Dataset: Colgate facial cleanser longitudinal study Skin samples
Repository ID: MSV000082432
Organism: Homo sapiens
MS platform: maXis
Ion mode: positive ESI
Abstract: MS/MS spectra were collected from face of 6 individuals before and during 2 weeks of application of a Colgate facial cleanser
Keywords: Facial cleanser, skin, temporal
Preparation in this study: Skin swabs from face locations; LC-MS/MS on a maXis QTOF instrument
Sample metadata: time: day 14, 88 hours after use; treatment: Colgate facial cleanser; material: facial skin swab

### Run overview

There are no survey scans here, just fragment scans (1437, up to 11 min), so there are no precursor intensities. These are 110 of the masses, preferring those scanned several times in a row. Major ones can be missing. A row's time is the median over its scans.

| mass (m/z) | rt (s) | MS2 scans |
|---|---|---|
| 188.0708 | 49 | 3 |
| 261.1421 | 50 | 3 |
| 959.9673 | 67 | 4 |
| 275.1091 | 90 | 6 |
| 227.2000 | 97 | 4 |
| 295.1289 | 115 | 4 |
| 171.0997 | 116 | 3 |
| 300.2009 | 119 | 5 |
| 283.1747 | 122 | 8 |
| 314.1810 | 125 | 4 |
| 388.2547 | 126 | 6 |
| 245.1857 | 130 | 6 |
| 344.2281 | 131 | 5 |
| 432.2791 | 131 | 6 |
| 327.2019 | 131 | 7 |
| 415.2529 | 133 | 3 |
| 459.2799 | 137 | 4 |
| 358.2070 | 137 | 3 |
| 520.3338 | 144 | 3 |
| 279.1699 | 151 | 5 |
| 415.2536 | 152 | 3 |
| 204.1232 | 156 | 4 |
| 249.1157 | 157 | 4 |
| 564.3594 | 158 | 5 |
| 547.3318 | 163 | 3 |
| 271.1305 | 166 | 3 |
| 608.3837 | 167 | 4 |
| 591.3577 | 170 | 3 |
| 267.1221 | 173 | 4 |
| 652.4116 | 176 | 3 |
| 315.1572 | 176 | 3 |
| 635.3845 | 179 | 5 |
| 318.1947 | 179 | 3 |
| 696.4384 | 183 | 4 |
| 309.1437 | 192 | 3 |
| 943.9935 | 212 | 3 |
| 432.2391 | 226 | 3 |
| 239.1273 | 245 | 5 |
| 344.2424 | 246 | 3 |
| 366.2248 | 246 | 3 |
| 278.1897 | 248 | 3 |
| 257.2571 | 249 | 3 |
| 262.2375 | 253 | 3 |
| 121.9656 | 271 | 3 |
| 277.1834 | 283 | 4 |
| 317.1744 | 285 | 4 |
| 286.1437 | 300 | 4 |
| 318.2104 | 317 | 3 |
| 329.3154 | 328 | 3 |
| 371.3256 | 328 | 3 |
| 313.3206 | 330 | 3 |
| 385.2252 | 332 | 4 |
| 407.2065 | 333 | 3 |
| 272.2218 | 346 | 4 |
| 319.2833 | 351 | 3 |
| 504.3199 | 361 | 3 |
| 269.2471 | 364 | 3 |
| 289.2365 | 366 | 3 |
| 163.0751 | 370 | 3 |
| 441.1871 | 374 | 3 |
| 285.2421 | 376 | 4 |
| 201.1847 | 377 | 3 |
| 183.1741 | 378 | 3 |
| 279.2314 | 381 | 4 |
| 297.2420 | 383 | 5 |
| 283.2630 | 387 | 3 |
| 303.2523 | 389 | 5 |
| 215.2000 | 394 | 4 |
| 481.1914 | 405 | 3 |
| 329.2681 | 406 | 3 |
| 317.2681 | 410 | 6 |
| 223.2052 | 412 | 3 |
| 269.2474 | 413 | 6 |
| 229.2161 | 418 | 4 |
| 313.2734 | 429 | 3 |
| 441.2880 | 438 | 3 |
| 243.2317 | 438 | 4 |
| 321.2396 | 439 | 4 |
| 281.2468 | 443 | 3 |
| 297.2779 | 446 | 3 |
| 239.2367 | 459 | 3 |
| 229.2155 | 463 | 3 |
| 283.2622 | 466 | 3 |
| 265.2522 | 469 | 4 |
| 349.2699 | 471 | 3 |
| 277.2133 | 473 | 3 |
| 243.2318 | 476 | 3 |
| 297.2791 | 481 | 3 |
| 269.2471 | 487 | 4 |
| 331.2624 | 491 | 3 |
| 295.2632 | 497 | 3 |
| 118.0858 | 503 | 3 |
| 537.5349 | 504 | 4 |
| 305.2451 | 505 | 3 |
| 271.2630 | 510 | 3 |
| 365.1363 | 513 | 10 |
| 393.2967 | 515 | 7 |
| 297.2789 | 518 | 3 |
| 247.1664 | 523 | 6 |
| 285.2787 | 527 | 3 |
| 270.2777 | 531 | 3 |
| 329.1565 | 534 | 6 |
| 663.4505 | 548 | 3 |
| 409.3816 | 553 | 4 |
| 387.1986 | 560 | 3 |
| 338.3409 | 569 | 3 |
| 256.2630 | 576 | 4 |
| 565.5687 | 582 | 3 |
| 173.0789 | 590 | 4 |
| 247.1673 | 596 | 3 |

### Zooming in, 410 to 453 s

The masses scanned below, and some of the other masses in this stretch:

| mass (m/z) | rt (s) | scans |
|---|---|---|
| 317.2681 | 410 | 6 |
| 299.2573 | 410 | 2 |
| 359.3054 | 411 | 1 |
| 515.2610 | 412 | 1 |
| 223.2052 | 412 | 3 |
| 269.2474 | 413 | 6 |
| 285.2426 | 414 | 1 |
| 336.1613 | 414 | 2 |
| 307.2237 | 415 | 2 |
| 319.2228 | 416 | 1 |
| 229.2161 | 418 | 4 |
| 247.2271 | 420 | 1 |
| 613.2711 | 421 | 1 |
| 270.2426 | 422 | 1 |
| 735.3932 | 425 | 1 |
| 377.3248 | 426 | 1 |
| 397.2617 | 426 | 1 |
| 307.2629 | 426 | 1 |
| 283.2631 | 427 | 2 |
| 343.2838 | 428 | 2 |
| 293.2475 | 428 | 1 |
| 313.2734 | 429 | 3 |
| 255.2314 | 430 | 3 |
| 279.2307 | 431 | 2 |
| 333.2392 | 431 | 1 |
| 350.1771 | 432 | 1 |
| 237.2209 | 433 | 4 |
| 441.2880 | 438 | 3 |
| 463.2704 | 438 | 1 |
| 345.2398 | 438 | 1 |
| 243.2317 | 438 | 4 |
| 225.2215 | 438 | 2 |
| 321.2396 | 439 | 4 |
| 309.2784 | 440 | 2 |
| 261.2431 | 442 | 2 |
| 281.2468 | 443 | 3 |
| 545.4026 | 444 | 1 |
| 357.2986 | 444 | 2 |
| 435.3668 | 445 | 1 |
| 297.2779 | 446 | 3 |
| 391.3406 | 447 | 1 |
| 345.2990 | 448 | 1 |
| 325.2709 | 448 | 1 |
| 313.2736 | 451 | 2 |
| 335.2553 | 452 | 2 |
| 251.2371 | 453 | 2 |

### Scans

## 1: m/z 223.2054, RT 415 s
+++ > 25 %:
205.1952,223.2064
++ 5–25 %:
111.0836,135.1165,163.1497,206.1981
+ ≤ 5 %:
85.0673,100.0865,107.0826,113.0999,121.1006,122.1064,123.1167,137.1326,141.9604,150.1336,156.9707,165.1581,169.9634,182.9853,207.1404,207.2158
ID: Likely formula C15H26O ([M+H]+, ion C15H27O+).
Chance of each structure for C15H26O [M+H]+: Guaiol(-), CC1CCC(C(C)(C)O)CC2=C1CCC2C, p=0.43 | Patchoulol, CC1CCC2(O)C(C)(C)C3CCC2(C)C1C3, p=0.14 | 5-isopropyl-3,3,9-trimethylbicyclo[4.3.0]nona-5-en-4-ol, CC(C)C1=C2CCC(C)C2CC(C)(C)C1O, p=0.04 | not listed, p=0.39
Annotated peaks: 223.2064 precursor | 205.1952 C15H25+ | 137.1326 C10H17+ | 135.1165 C10H15+ | 123.1167 C9H15+ | 121.1006 C9H13+

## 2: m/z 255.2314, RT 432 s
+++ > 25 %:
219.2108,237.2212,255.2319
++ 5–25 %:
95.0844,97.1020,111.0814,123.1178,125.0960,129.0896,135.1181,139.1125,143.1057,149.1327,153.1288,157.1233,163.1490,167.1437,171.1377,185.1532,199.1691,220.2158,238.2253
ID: Ion formula C16H31O2+; adduct and structure open.
Annotated peaks: 255.2319 precursor | 237.2212 C16H29O+ | 219.2108 C16H27+ | 199.1691 C12H23O2+ | 185.1532 C11H21O2+ | 171.1377 C10H19O2+ | 167.1437 C11H19O+ | 157.1233 C9H17O2+ | 143.1057 C8H15O2+ | 139.1125 C9H15O+ | 129.0896 C7H13O2+ | 125.0960 C8H13O+ | 123.1178 C9H15+ | 111.0814 C7H11O+ | 97.1020 C7H13+ | 95.0844 C7H11+

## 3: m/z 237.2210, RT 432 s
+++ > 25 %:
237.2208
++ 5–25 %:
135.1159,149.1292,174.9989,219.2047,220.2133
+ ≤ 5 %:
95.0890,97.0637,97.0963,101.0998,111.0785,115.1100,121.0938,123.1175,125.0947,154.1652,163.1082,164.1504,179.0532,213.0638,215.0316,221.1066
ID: Likely formula C16H28O ([M+H]+, ion C16H29O+).

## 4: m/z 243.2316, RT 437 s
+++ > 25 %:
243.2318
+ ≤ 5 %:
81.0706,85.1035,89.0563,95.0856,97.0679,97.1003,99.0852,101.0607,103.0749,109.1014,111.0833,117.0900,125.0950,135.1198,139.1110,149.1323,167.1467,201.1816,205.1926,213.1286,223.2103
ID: Ion formula C15H31O2+; adduct and structure open. A better scan would help confirm this.

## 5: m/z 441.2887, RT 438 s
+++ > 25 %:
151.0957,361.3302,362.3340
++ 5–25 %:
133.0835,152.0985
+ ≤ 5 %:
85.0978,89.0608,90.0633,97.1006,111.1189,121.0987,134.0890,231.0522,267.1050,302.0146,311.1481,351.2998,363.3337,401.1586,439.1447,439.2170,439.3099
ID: Likely formula C21H44O7S ([M+H]+, ion C21H45O7S+). A better scan would help confirm this.
Chance of each structure for C21H44O7S [M+H]+: 2-[2-(2-pentadecoxyethoxy)ethoxy]ethyl hydrogen sulfate, CCCCCCCCCCCCCCCOCCOCCOCCOS(=O)(=O)O, p=0.27 | CCCCCCC(CCCC)COCCOCCOCCOCCCS(=O)(=O)O, p=0.09 | not listed, p=0.64
Annotated peaks: 361.3302 C21H45O4+ | 151.0957 C6H15O4+

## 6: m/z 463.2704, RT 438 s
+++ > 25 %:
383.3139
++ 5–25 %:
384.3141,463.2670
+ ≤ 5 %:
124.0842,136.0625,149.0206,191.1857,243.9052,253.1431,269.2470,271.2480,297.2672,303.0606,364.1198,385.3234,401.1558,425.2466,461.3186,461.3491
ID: Comes out with scan 5, and the two masses fit one molecule, C21H44O7S, as [M+H]+ there and [M+Na]+ here. Tentatively 2-[2-(2-pentadecoxyethoxy)ethoxy]ethyl hydrogen sulfate, CCCCCCCCCCCCCCCOCCOCCOCCOS(=O)(=O)O or a related isomer (C21H44O7S, [M+Na]+).
Annotated peaks: 463.2670 precursor | 383.3139 C21H44NaO4+

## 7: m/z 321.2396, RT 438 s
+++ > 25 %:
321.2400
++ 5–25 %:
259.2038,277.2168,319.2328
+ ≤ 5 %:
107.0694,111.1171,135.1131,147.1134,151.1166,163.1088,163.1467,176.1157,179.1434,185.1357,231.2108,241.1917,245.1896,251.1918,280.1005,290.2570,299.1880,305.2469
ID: Ion formula probably C20H33O3+.
Annotated peaks: 321.2400 precursor | 277.2168 C18H29O2+ | 259.2038 C18H27O+ | 245.1896 C17H25O+ | 231.2108 C17H27+ | 179.1434 C12H19O+ | 163.1467 C12H19+ | 111.1171 C8H15+ | 107.0694 C4H11O3+

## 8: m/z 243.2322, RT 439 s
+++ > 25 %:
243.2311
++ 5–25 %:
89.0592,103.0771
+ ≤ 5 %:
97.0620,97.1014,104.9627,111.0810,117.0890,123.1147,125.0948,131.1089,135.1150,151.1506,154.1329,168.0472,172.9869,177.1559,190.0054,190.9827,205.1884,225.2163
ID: Tentatively Methyl tetradecanoate, CCCCCCCCCCCCCC(=O)OC or a related isomer (C15H30O2, [M+H]+).

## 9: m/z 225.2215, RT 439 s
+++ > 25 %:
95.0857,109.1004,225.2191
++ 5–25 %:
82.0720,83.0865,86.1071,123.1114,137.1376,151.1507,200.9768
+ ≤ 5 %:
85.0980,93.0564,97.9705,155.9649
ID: Ion formula probably C15H29O+.
Chance of each structure for C15H28O [M+H]+: CC(C)C1CCC(C)(O)C2CCC(C)C2C1, p=0.11 | 3,7,11-trimethyldodeca-6,10-dien-3-ol, CCC(C)(O)CCC=C(C)CCC=C(C)C, p=0.05 | 3-methyl-5-(2,6,6-trimethylcyclohex-2-en-1-yl)pentan-2-ol, CC1=CCCC(C)(C)C1CCC(C)C(C)O, p=0.05 | not listed, p=0.79
Annotated peaks: 225.2191 precursor | 109.1004 C8H13+ | 95.0857 C7H11+ | 83.0865 C6H11+

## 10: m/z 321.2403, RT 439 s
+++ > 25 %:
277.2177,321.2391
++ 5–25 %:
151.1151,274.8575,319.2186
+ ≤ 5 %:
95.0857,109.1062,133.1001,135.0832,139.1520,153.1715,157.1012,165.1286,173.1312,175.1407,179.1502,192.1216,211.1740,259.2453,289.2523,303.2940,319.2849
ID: Ion formula probably C20H33O3+.
Annotated peaks: 321.2391 precursor | 277.2177 C18H29O2+ | 173.1312 C13H17+ | 157.1012 C12H13+ | 133.1001 C10H13+ | 95.0857 C7H11+

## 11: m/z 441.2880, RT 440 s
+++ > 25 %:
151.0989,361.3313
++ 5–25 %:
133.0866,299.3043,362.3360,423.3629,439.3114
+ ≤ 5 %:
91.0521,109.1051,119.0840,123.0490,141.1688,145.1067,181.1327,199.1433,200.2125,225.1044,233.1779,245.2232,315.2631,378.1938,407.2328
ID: Comes out with scan 6, and the two masses fit one molecule, C21H44O7S, as [M+Na]+ there and [M+H]+ here. The ion is then C21H45O7S+.
Chance of each structure for C21H44O7S [M+H]+: 2-[2-(2-pentadecoxyethoxy)ethoxy]ethyl hydrogen sulfate, CCCCCCCCCCCCCCCOCCOCCOCCOS(=O)(=O)O, p=0.27 | CCCCCCC(CCCC)COCCOCCOCCOCCCS(=O)(=O)O, p=0.09 | not listed, p=0.64
Annotated peaks: 361.3313 C21H45O4+ | 133.0866 C6H13O3+

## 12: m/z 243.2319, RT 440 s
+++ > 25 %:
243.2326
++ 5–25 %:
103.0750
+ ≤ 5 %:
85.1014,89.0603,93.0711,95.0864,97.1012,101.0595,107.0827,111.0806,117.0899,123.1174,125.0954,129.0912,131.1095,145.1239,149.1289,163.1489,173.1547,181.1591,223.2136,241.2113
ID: Ion formula C15H31O2+; adduct and structure open. Class: Fatty Acyls.
Annotated peaks: 243.2326 precursor | 181.1591 C12H21O+ | 173.1547 C10H21O2+ | 163.1489 C12H19+ | 129.0912 C7H13O2+ | 125.0954 C8H13O+ | 123.1174 C9H15+ | 117.0899 C6H13O2+ | 111.0806 C7H11O+ | 103.0750 C5H11O2+ | 101.0595 C5H9O2+ | 97.1012 C7H13+ | 95.0864 C7H11+ | 85.1014 C6H13+

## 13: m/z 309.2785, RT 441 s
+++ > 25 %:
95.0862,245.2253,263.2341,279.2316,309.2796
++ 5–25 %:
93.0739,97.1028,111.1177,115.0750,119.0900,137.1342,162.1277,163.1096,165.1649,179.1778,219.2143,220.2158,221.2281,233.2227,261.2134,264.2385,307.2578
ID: A weak lead: FA 18:2 ethyl ester, C20H36O2, [M+H]+.

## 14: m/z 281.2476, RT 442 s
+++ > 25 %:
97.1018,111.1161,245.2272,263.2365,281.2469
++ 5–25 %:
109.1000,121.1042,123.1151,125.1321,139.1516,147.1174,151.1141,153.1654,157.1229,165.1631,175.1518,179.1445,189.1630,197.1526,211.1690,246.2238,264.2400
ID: Ion formula C18H33O2+; adduct and structure open.
Annotated peaks: 281.2469 precursor | 263.2365 C18H31O+ | 245.2272 C18H29+ | 211.1690 C13H23O2+ | 197.1526 C12H21O2+ | 165.1631 C12H21+ | 157.1229 C9H17O2+ | 147.1174 C11H15+ | 125.1321 C9H17+ | 111.1161 C8H15+ | 109.1000 C8H13+ | 97.1018 C7H13+

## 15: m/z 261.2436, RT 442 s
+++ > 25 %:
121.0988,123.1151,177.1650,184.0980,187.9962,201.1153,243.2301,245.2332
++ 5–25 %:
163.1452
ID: Ion formula probably C15H33O3+. A better scan would help confirm this.

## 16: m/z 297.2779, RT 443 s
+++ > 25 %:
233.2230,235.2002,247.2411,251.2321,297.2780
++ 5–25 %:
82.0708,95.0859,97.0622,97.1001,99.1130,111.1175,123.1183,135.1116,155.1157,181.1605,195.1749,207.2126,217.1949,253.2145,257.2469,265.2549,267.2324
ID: Ion formula probably C19H37O2+.

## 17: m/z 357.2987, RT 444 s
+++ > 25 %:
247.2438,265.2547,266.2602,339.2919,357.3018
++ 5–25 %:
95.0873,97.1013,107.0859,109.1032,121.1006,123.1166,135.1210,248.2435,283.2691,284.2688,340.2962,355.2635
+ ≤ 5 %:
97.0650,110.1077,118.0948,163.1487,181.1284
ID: Ion formula C21H41O4+; adduct and structure open. A better scan would help confirm this.

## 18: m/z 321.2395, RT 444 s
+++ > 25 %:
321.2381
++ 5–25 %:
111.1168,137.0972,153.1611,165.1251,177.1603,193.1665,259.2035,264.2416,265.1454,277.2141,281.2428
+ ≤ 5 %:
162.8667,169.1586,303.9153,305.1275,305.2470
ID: Ion formula probably C18H34NaO3+. A better scan would help confirm this.
Annotated peaks: 321.2381 precursor | 169.1586 C11H21O+ | 165.1251 C9H18NaO+ | 137.0972 C9H13O+ | 111.1168 C8H15+

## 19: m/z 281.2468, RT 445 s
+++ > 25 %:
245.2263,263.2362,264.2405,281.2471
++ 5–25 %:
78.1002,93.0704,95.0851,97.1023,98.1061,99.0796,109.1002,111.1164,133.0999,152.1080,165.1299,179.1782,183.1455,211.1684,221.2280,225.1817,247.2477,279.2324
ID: Ion formula C18H33O2+; adduct and structure open.
Annotated peaks: 281.2471 precursor | 263.2362 C18H31O+ | 245.2263 C18H29+ | 211.1684 C13H23O2+ | 179.1782 C13H23+ | 133.0999 C10H13+ | 111.1164 C8H15+ | 109.1002 C8H13+ | 99.0796 C6H11O+ | 97.1023 C7H13+ | 95.0851 C7H11+ | 93.0704 C7H9+

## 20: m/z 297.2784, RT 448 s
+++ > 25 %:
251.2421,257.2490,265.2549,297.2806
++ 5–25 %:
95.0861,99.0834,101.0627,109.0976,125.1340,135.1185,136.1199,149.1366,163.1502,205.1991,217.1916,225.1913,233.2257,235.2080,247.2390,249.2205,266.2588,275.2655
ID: Ion formula probably C19H37O2+.

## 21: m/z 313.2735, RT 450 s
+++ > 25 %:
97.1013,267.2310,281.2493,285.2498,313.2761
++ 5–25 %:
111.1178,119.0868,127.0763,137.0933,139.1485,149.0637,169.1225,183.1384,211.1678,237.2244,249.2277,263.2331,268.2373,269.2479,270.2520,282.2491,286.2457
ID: Ion formula probably C19H37O3+.
Chance of each structure for C19H36O3 [M+H]+: Methyl 12-oxooctadecanoate, CCCCCCC(=O)CCCCCCCCCCC(=O)OC, p=0.07 | methyl 17-oxooctadecanoate, COC(=O)CCCCCCCCCCCCCCCC(C)=O, p=0.05 | Methyl 10-oxooctadecanoate, CCCCCCCCC(=O)CCCCCCCCC(=O)OC, p=0.04 | Methyl 16-oxooctadecanoate, CCC(=O)CCCCCCCCCCCCCCC(=O)OC, p=0.04 | not listed, p=0.80
Annotated peaks: 313.2761 precursor | 281.2493 C18H33O2+ | 269.2479 C17H33O2+ | 267.2310 C17H31O2+ | 211.1678 C13H23O2+ | 183.1384 C11H19O2+ | 169.1225 C10H17O2+ | 139.1485 C10H19+ | 127.0763 C7H11O2+ | 111.1178 C8H15+ | 97.1013 C7H13+

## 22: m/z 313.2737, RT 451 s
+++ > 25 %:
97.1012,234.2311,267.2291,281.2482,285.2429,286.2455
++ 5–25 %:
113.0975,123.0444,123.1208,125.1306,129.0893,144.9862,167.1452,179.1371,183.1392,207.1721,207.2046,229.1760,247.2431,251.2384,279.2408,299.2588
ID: Neutral losses: C2H4 to 285.2429, CH4O to 281.2482. Small ions: 97.1012 C7H13+. No formula scored well. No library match.

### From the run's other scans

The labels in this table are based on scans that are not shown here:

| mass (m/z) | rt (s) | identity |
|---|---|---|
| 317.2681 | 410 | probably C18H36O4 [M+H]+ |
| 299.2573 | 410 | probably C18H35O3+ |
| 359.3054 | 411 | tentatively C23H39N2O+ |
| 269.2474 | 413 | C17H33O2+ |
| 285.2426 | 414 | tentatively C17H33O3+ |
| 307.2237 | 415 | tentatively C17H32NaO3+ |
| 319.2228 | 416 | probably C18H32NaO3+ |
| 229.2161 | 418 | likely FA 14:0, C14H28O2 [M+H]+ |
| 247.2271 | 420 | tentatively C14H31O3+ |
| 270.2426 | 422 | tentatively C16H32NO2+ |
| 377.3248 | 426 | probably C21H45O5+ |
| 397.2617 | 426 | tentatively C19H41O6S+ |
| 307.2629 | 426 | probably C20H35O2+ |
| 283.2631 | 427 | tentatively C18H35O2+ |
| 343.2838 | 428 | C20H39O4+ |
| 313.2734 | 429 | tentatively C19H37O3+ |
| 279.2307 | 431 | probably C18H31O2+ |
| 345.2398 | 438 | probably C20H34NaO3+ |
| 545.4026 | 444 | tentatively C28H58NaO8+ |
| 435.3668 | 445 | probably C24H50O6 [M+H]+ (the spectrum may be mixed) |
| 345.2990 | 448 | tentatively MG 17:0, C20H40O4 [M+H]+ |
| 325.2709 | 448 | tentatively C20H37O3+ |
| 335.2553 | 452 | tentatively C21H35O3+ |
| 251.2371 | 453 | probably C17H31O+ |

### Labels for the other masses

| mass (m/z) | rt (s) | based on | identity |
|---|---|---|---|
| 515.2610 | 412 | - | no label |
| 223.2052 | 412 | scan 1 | probably C15H26O [M+H]+ |
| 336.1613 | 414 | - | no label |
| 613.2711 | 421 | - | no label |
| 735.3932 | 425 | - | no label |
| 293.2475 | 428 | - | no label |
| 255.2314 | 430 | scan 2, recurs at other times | C16H31O2+ (perhaps background, or a peak's tail) |
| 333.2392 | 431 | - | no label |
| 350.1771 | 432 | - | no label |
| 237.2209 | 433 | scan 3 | probably C16H28O [M+H]+ |
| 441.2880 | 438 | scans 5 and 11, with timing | probably [M+H]+ of the molecule that gives 463.2704 (C21H44O7S), usually a lab contaminant |
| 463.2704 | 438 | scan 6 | tentatively 2-[2-(2-pentadecoxyethoxy)ethoxy]ethyl hydrogen sulfate or an isomer, C21H44O7S [M+Na]+, usually a lab contaminant |
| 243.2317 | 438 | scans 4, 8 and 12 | tentatively Methyl tetradecanoate or an isomer, C15H30O2 [M+H]+ |
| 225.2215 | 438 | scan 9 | tentatively C15H29O+ |
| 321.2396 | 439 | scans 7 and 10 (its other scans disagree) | tentatively C20H33O3+ |
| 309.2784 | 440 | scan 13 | tentatively FA 18:2 ethyl ester, C20H36O2 [M+H]+ |
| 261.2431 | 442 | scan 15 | tentatively C15H33O3+ |
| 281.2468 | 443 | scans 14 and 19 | C18H33O2+ |
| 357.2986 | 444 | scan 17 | probably C21H41O4+ |
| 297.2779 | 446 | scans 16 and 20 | tentatively C19H37O2+ |
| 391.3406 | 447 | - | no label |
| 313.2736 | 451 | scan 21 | tentatively C19H37O3+ |

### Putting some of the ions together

- At 438 s, 2 masses probably come from one molecule, tentatively 2-[2-(2-pentadecoxyethoxy)ethoxy]ethyl hydrogen sulfate or an isomer (C21H44O7S), usually a lab contaminant: 463.2704 [M+Na]+ and 441.2880 [M+H]+.